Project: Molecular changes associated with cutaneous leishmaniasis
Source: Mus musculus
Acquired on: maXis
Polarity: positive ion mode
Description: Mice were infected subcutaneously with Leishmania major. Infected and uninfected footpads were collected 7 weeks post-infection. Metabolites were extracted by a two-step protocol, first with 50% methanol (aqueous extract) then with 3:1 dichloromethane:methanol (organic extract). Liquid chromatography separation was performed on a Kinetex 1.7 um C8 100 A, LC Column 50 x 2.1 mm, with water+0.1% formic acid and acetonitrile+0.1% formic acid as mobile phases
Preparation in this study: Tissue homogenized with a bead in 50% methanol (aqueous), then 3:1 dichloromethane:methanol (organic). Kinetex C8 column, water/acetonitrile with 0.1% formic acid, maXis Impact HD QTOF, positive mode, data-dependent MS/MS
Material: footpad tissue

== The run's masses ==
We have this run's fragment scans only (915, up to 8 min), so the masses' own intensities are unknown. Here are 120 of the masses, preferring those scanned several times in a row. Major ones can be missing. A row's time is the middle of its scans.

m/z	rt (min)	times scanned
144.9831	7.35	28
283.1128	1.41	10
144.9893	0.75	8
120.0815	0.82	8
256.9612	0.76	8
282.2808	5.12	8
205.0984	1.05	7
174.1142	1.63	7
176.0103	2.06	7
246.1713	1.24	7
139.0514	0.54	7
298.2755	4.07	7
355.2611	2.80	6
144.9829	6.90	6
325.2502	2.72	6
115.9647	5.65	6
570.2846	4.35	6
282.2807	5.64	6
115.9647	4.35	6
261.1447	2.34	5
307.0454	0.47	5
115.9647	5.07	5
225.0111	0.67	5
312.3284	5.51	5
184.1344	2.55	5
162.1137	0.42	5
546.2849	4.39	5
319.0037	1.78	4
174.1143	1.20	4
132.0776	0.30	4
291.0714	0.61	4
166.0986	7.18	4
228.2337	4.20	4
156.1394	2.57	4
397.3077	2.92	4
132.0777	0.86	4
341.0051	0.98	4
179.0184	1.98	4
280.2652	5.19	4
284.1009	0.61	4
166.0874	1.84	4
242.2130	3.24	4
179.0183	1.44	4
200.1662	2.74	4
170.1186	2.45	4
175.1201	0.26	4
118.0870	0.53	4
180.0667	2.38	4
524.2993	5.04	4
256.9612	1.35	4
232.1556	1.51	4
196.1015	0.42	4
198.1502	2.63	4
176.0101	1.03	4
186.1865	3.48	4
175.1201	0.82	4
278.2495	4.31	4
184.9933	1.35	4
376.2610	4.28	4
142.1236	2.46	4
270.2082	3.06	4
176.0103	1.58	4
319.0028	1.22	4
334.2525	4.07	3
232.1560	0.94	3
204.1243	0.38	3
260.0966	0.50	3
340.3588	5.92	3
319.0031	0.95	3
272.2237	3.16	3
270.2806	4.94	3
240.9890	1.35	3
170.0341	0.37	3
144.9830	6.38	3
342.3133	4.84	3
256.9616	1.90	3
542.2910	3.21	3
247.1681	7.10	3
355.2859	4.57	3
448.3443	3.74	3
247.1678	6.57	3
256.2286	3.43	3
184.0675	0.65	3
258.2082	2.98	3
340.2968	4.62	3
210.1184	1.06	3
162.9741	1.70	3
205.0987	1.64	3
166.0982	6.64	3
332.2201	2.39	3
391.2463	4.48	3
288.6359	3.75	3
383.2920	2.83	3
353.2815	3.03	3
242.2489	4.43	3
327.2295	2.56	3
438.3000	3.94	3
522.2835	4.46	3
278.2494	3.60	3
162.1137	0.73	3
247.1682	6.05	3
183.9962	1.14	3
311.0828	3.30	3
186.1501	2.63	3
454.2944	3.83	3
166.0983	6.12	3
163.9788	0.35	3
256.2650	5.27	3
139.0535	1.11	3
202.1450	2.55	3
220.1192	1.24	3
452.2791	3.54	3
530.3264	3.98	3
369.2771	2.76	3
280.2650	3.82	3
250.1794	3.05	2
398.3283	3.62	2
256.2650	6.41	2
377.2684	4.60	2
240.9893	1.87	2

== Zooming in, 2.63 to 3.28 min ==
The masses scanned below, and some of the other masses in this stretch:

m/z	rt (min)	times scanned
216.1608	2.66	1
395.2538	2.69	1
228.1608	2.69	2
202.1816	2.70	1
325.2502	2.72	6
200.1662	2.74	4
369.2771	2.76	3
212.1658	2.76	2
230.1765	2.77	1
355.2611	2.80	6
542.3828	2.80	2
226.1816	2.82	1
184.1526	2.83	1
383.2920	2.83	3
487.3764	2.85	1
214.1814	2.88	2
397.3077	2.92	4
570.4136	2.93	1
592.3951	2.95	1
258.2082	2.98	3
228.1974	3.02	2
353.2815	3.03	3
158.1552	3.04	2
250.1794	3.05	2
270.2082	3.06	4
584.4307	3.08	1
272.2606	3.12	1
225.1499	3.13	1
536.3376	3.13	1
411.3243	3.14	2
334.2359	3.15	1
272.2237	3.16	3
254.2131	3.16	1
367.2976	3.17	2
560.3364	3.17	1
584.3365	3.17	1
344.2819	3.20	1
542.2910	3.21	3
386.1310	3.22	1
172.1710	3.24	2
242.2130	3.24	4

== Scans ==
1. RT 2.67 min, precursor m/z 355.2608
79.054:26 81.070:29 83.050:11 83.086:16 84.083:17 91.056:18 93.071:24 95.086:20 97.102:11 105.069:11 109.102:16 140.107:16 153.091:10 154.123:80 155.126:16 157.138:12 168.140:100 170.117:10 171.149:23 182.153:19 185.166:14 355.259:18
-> Ion formula C19H35N2O4+; adduct and structure open. Estimated probability 0.99.
Fragment ions: m/z 79.054 C6H7+ | m/z 81.070 C6H9+ | m/z 83.050 C5H7O+ | m/z 83.086 C6H11+ | m/z 93.071 C7H9+ | m/z 95.086 C7H11+ | m/z 97.102 C7H13+ | m/z 109.102 C8H13+ | m/z 140.107 C8H14NO+ | m/z 153.091 C9H13O2+ | m/z 154.123 C9H16NO+ | m/z 168.140 C10H18NO+ | m/z 170.117 C9H16NO2+ | m/z 171.149 C9H19N2O+ | m/z 182.153 C11H20NO+ | m/z 185.166 C10H21N2O+ | m/z 355.259 C19H35N2O4+ (precursor)

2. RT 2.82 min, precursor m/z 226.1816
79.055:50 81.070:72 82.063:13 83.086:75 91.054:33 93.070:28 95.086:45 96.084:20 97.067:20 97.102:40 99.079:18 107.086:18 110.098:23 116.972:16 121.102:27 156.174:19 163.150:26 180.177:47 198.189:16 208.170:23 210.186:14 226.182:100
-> Ion formula C13H24NO2+; adduct and structure open. Estimated probability 0.99.
Fragment ions: m/z 79.055 C6H7+ | m/z 81.070 C6H9+ | m/z 83.086 C6H11+ | m/z 91.054 C7H7+ | m/z 93.070 C7H9+ | m/z 95.086 C7H11+ | m/z 97.102 C7H13+ | m/z 99.079 C6H11O+ | m/z 107.086 C8H11+ | m/z 121.102 C9H13+ | m/z 208.170 C13H22NO+ loss of H2O | m/z 226.182 C13H24NO2+ (precursor)

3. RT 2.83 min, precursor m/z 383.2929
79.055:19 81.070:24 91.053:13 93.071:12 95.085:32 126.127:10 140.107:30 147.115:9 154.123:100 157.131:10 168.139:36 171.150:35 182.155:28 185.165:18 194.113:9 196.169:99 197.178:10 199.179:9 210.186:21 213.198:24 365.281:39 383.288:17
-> Ion formula C21H39N2O4+; adduct and structure open. Estimated probability 0.96.
Fragment ions: m/z 79.055 C6H7+ | m/z 81.070 C6H9+ | m/z 93.071 C7H9+ | m/z 95.085 C7H11+ | m/z 126.127 C8H16N+ | m/z 140.107 C8H14NO+ | m/z 154.123 C9H16NO+ | m/z 168.139 C10H18NO+ | m/z 171.150 C9H19N2O+ | m/z 182.155 C11H20NO+ | m/z 185.165 C10H21N2O+ | m/z 196.169 C12H22NO+ | m/z 210.186 C13H24NO+ | m/z 365.281 C21H37N2O3+ loss of H2O | m/z 383.288 C21H39N2O4+ (precursor)

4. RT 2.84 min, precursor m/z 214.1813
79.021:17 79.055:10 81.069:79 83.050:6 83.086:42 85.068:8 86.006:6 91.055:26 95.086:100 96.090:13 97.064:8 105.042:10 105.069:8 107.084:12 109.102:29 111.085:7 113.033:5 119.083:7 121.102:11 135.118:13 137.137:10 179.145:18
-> Ion formula C12H24NO2+; adduct and structure open. Estimated probability 0.99.
Fragment ions: m/z 79.055 C6H7+ | m/z 81.069 C6H9+ | m/z 83.050 C5H7O+ | m/z 83.086 C6H11+ | m/z 91.055 C7H7+ | m/z 95.086 C7H11+ | m/z 97.064 C6H9O+ | m/z 105.069 C8H9+ | m/z 109.102 C8H13+ | m/z 121.102 C9H13+ | m/z 135.118 C10H15+

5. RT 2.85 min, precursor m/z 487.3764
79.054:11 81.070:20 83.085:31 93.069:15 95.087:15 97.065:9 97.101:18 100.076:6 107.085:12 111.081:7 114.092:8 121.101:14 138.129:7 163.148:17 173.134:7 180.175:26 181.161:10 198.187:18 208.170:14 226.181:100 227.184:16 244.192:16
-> Ion formula C26H51N2O6+; adduct and structure open. Estimated probability 0.98.
Fragment ions: m/z 79.054 C6H7+ | m/z 81.070 C6H9+ | m/z 83.085 C6H11+ | m/z 93.069 C7H9+ | m/z 95.087 C7H11+ | m/z 97.065 C6H9O+ | m/z 97.101 C7H13+ | m/z 100.076 C5H10NO+ | m/z 107.085 C8H11+ | m/z 111.081 C7H11O+ | m/z 114.092 C6H12NO+ | m/z 121.101 C9H13+ | m/z 138.129 C9H16N+ | m/z 163.148 C12H19+ | m/z 180.175 C12H22N+ | m/z 198.187 C12H24NO+ | m/z 208.170 C13H22NO+ | m/z 226.181 C13H24NO2+ | m/z 244.192 C13H26NO3+

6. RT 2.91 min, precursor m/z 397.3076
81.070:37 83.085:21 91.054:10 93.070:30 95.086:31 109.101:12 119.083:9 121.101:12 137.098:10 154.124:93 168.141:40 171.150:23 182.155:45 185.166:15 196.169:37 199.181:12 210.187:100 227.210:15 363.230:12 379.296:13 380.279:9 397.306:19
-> Ion formula C22H41N2O4+; adduct and structure open. Estimated probability 0.94.
Fragment ions: m/z 81.070 C6H9+ | m/z 83.085 C6H11+ | m/z 91.054 C7H7+ | m/z 93.070 C7H9+ | m/z 95.086 C7H11+ | m/z 109.101 C8H13+ | m/z 121.101 C9H13+ | m/z 171.150 C9H19N2O+ | m/z 182.155 C11H20NO+ | m/z 185.166 C10H21N2O+ | m/z 196.169 C12H22NO+ | m/z 199.181 C11H23N2O+ | m/z 210.187 C13H24NO+ | m/z 379.296 C22H39N2O3+ loss of H2O | m/z 380.279 C22H38NO4+ loss of NH3 | m/z 397.306 C22H41N2O4+ (precursor)

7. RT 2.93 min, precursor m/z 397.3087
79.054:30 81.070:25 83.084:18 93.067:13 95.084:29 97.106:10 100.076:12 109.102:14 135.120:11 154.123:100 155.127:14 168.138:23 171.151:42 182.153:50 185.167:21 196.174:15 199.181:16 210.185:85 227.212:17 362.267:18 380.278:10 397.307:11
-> Ion formula C22H41N2O4+; adduct and structure open. Estimated probability 1.00.
Fragment ions: m/z 79.054 C6H7+ | m/z 81.070 C6H9+ | m/z 100.076 C5H10NO+ | m/z 109.102 C8H13+ | m/z 154.123 C9H16NO+ | m/z 168.138 C10H18NO+ | m/z 199.181 C11H23N2O+ | m/z 210.185 C13H24NO+ | m/z 227.212 C13H27N2O+ | m/z 362.267 C22H36NO3+ loss of H2O + NH3 | m/z 380.278 C22H38NO4+ loss of NH3 | m/z 397.307 C22H41N2O4+ (precursor)

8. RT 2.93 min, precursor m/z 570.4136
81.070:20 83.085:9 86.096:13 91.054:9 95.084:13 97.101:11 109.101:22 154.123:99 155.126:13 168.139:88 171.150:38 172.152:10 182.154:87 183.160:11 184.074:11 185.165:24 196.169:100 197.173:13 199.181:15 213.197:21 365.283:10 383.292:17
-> By mass alone: 171.150 C9H19N2O+, 109.101 C8H13+, 97.101 C7H13+, 91.054 C7H7+, 86.096 C5H12N+, 83.085 C6H11+, 81.070 C6H9+.

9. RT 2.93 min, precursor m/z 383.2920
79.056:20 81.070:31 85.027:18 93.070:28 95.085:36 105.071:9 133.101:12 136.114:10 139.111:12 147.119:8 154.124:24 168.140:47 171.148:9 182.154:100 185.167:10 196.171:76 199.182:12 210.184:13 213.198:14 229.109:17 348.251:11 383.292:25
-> Ion formula C21H39N2O4+; adduct and structure open. Estimated probability 0.96.
Fragment ions: m/z 79.056 C6H7+ | m/z 81.070 C6H9+ | m/z 85.027 C4H5O2+ | m/z 93.070 C7H9+ | m/z 95.085 C7H11+ | m/z 133.101 C10H13+ | m/z 139.111 C9H15O+ | m/z 182.154 C11H20NO+ | m/z 196.171 C12H22NO+ | m/z 210.184 C13H24NO+ | m/z 348.251 C21H34NO3+ loss of H2O + NH3 | m/z 383.292 C21H39N2O4+ (precursor)

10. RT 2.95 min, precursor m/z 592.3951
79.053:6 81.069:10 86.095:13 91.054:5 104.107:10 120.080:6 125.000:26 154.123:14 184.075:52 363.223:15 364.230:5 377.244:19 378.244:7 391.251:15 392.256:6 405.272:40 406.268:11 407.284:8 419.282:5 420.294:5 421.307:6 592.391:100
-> By mass alone: 104.107 C5H14NO+, 91.054 C7H7+. Commonly read as 104.107 (choline), though other structures fit.

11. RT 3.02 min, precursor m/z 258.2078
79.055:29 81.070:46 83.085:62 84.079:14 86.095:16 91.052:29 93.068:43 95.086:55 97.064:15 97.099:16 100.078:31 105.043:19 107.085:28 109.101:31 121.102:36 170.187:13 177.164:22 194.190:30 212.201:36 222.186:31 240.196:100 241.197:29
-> C14H28NO3+; most likely C14H27NO3 as [M+H]+. No structure assigned. Estimated probability 0.96.
Fragment ions: m/z 79.055 C6H7+ | m/z 81.070 C6H9+ | m/z 83.085 C6H11+ | m/z 86.095 C5H12N+ | m/z 95.086 C7H11+ | m/z 97.064 C6H9O+ | m/z 107.085 C8H11+ | m/z 109.101 C8H13+ | m/z 121.102 C9H13+ | m/z 177.164 C13H21+ | m/z 194.190 C13H24N+ loss of CH2O2 + H2O | m/z 212.201 C13H26NO+ loss of CH2O2 | m/z 222.186 C14H24NO+ loss of 2 H2O | m/z 240.196 C14H26NO2+ loss of H2O
Possible structures for C14H27NO3 [M+H]+ (probability): 14-amino-14-oxotetradecanoic acid, NC(=O)CCCCCCCCCCCCC(=O)O (in silico) 15% | not listed 85%

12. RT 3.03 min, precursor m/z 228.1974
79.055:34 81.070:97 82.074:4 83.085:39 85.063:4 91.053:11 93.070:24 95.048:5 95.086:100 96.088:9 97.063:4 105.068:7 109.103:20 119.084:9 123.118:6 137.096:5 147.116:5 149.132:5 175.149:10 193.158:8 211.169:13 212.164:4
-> Ion formula C13H26NO2+; adduct and structure open. Estimated probability 0.98.
Fragment ions: m/z 79.055 C6H7+ | m/z 81.070 C6H9+ | m/z 83.085 C6H11+ | m/z 91.053 C7H7+ | m/z 93.070 C7H9+ | m/z 95.048 C6H7O+ | m/z 95.086 C7H11+ | m/z 119.084 C9H11+ | m/z 147.116 C11H15+ | m/z 149.132 C11H17+ | m/z 175.149 C13H19+ loss of 2 H2O + NH3 | m/z 193.158 C13H21O+ loss of H2O + NH3 | m/z 211.169 C13H23O2+ loss of NH3 | m/z 212.164 C12H22NO2+ loss of CH4

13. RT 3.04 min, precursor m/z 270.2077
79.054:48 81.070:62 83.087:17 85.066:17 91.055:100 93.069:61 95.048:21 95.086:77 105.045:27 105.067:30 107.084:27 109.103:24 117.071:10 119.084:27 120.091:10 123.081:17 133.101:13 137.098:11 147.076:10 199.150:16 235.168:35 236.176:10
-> Ion formula C15H28NO3+; adduct and structure open. Estimated probability 1.00.
Fragment ions: m/z 79.054 C6H7+ | m/z 81.070 C6H9+ | m/z 85.066 C5H9O+ | m/z 91.055 C7H7+ | m/z 93.069 C7H9+ | m/z 95.048 C6H7O+ | m/z 95.086 C7H11+ | m/z 107.084 C8H11+ | m/z 117.071 C9H9+ | m/z 123.081 C8H11O+ | m/z 133.101 C10H13+ | m/z 199.150 C15H19+ | m/z 236.176 C15H24O2+•

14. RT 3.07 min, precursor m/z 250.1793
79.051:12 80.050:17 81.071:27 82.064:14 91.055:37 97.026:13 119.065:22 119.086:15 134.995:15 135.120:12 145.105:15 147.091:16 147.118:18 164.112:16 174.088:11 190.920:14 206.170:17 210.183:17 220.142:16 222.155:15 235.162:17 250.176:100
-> By mass alone: 147.118 C11H15+, 119.086 C9H11+, 91.055 C7H7+, 81.071 C6H9+, 80.050 C5H6N+. Commonly read as 91.055 (benzyl or tropylium), though other structures fit.

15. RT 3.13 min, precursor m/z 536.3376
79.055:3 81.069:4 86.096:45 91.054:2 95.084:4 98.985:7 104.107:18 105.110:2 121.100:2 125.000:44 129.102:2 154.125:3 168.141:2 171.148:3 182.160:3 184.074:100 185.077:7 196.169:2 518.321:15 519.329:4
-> C26H51NO8P+; most likely C26H50NO8P as [M+H]+. No structure assigned. Estimated probability 0.98.
Fragment ions: m/z 86.096 C5H12N+ | m/z 98.985 H4O4P+ | m/z 104.107 C5H14NO+ | m/z 125.000 C2H6O4P+ | m/z 184.074 C5H15NO4P+ | m/z 518.321 C26H49NO7P+ loss of H2O

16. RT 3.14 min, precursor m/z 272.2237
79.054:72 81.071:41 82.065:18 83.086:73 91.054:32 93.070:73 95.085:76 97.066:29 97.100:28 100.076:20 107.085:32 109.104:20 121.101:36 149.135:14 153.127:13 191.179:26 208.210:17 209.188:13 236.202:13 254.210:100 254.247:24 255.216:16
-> C15H30NO3+; most likely C15H29NO3 as [M+H]+. No structure assigned. Estimated probability 0.95. Likely class: Fatty Acyls.
Fragment ions: m/z 79.054 C6H7+ | m/z 81.071 C6H9+ | m/z 82.065 C5H8N+ | m/z 83.086 C6H11+ | m/z 91.054 C7H7+ | m/z 93.070 C7H9+ | m/z 95.085 C7H11+ | m/z 97.066 C6H9O+ | m/z 100.076 C5H10NO+ | m/z 107.085 C8H11+ | m/z 121.101 C9H13+ | m/z 153.127 C10H17O+ | m/z 191.179 C14H23+ | m/z 236.202 C15H26NO+ loss of 2 H2O | m/z 254.210 C15H28NO2+ loss of H2O
Possible structures for C15H29NO3 [M+H]+ (probability): 15-amino-15-oxopentadecanoic acid, NC(=O)CCCCCCCCCCCCCC(=O)O (in silico) 13% | not listed 87%

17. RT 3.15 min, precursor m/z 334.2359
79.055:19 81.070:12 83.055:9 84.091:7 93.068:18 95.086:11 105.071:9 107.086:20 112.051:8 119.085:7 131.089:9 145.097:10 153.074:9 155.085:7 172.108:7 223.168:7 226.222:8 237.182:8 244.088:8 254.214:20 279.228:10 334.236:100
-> By mass alone: 119.085 C9H11+, 107.086 C8H11+, 105.071 C8H9+, 95.086 C7H11+, 81.070 C6H9+, 79.055 C6H7+.

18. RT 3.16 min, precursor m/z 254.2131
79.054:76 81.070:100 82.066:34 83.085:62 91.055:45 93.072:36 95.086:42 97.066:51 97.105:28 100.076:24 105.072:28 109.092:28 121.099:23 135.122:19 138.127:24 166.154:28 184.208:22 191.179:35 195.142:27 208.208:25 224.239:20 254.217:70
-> Appears at about the same time as scan 16, and the two masses fit one molecule, C15H29NO3, as [M+H]+ there and [M+H-H2O]+ here. From this scan alone: Candidate ion formulas, none certain: C15H28NO2+, score 0.66. The first would be C15H27NO2 as [M+H]+. Assuming C15H28NO2+: fragment formulas: 191.179 C14H23+, 138.127 C9H16N+, 100.076 C5H10NO+, 95.086 C7H11+, 91.055 C7H7+, 83.085 C6H11+, 82.066 C5H8N+, 81.070 C6H9+, 79.054 C6H7+.

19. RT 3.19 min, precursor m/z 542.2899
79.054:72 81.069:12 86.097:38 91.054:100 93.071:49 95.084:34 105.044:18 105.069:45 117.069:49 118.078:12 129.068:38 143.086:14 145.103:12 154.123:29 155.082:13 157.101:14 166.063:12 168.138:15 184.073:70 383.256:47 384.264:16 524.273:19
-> Ion formula probably C27H45NO8P+. Estimated probability 0.53.
Fragment ions: m/z 79.054 C6H7+ | m/z 81.069 C6H9+ | m/z 86.097 C5H12N+ | m/z 91.054 C7H7+ | m/z 93.071 C7H9+ | m/z 105.069 C8H9+ | m/z 117.069 C9H9+ | m/z 143.086 C11H11+ | m/z 154.123 C9H16NO+ | m/z 157.101 C12H13+ | m/z 166.063 C5H13NO3P+ | m/z 168.138 C10H18NO+ | m/z 184.073 C5H15NO4P+

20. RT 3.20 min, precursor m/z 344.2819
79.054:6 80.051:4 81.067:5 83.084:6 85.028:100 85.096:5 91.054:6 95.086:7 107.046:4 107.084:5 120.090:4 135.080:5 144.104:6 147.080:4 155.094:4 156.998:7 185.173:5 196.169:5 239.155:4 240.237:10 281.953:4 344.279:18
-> Ion formula C19H38NO4+; adduct and structure open. Estimated probability 0.99.
Fragment ions: m/z 79.054 C6H7+ | m/z 80.051 C5H6N+ | m/z 85.028 C4H5O2+ | m/z 91.054 C7H7+ | m/z 95.086 C7H11+ | m/z 135.080 C9H11O+ | m/z 196.169 C12H22NO+ | m/z 344.279 C19H38NO4+ (precursor)

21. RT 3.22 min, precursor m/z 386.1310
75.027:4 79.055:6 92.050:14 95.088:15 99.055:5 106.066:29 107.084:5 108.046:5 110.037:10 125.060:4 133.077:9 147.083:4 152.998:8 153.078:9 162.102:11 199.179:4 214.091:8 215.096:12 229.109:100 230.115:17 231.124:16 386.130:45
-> C18H20N5O3S+; most likely C18H19N5O3S as [M+H]+. No structure assigned. Estimated probability 0.85.
Fragment ions: m/z 75.027 C3H7S+ | m/z 79.055 C6H7+ | m/z 92.050 C6H6N+ | m/z 99.055 C4H7N2O+ | m/z 106.066 C7H8N+ | m/z 125.060 C7H9O2+ | m/z 133.077 C8H9N2+ | m/z 153.078 C6H9N4O+ | m/z 162.102 C9H12N3+ | m/z 214.091 C10H16NO2S+ | m/z 215.096 C8H15N4OS+ | m/z 229.109 C12H13N4O+ | m/z 231.124 C12H15N4O+ | m/z 386.130 C18H20N5O3S+ (precursor)
Possible structures for C18H19N5O3S [M+H]+ (probability): Nc1ccc(S(=O)(=O)Nc2nc3ccccc3nc2N2CCOCC2)cc1 10% | COc1ccc(C)c(Nc2nccnc2NS(=O)(=O)c2cccc(N)c2)c1 5% | not listed 85%

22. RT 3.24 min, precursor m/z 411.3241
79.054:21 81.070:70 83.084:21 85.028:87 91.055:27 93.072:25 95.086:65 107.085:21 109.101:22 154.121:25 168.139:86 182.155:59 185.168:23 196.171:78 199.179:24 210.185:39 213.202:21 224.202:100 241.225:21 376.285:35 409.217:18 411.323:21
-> Ion formula probably C23H43N2O4+. Another ion of the same compound would help confirm this. Estimated probability 0.62.
Fragment ions: m/z 79.054 C6H7+ | m/z 81.070 C6H9+ | m/z 85.028 C4H5O2+ | m/z 91.055 C7H7+ | m/z 95.086 C7H11+ | m/z 107.085 C8H11+ | m/z 109.101 C8H13+ | m/z 168.139 C10H18NO+ | m/z 182.155 C11H20NO+ | m/z 210.185 C13H24NO+ | m/z 224.202 C14H26NO+ | m/z 376.285 C23H38NO3+ loss of H2O + NH3 | m/z 411.323 C23H43N2O4+ (precursor)

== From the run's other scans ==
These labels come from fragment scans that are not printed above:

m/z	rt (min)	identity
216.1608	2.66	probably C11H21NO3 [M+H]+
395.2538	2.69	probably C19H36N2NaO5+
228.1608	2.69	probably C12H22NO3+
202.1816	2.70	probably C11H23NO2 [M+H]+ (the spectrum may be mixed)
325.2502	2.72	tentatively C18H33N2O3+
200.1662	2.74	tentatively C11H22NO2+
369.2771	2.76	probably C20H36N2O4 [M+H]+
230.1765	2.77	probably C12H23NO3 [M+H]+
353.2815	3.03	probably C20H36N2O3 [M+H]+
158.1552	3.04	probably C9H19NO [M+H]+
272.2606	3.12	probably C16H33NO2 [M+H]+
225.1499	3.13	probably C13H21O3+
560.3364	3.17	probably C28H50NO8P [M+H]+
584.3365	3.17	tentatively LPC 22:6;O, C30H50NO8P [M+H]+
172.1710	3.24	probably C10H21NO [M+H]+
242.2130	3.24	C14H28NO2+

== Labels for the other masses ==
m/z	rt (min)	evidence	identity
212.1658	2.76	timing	probably [M+H-H2O]+ of the molecule that gives 230.1765 (C12H23NO3)
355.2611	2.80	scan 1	C19H35N2O4+
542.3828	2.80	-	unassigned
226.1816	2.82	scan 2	C13H24NO2+
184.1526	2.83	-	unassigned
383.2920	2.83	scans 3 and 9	C21H39N2O4+
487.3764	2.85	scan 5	C26H51N2O6+
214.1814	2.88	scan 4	C12H24NO2+
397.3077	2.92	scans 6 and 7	C22H41N2O4+
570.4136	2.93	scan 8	unassigned
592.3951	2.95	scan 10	unassigned
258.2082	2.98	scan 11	probably C14H27NO3 [M+H]+
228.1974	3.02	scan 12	C13H26NO2+
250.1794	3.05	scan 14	unassigned
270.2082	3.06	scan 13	C15H28NO3+
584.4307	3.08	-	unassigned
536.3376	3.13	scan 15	probably C26H50NO8P [M+H]+
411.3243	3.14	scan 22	tentatively C23H43N2O4+
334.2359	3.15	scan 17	unassigned
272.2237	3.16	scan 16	probably C15H29NO3 [M+H]+
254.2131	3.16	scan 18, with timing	probably [M+H-H2O]+ of the molecule that gives 272.2237 (C15H29NO3)
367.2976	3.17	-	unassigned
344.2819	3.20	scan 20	C19H38NO4+
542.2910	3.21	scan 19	tentatively C27H45NO8P+
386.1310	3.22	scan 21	probably C18H19N5O3S [M+H]+

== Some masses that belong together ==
- At 2.77 min, 2 masses probably come from one molecule, C12H23NO3: 230.1765 [M+H]+ and 212.1658 [M+H-H2O]+.
- At 3.16 min, 2 masses probably come from one molecule, C15H29NO3: 272.2237 [M+H]+ and 254.2131 [M+H-H2O]+.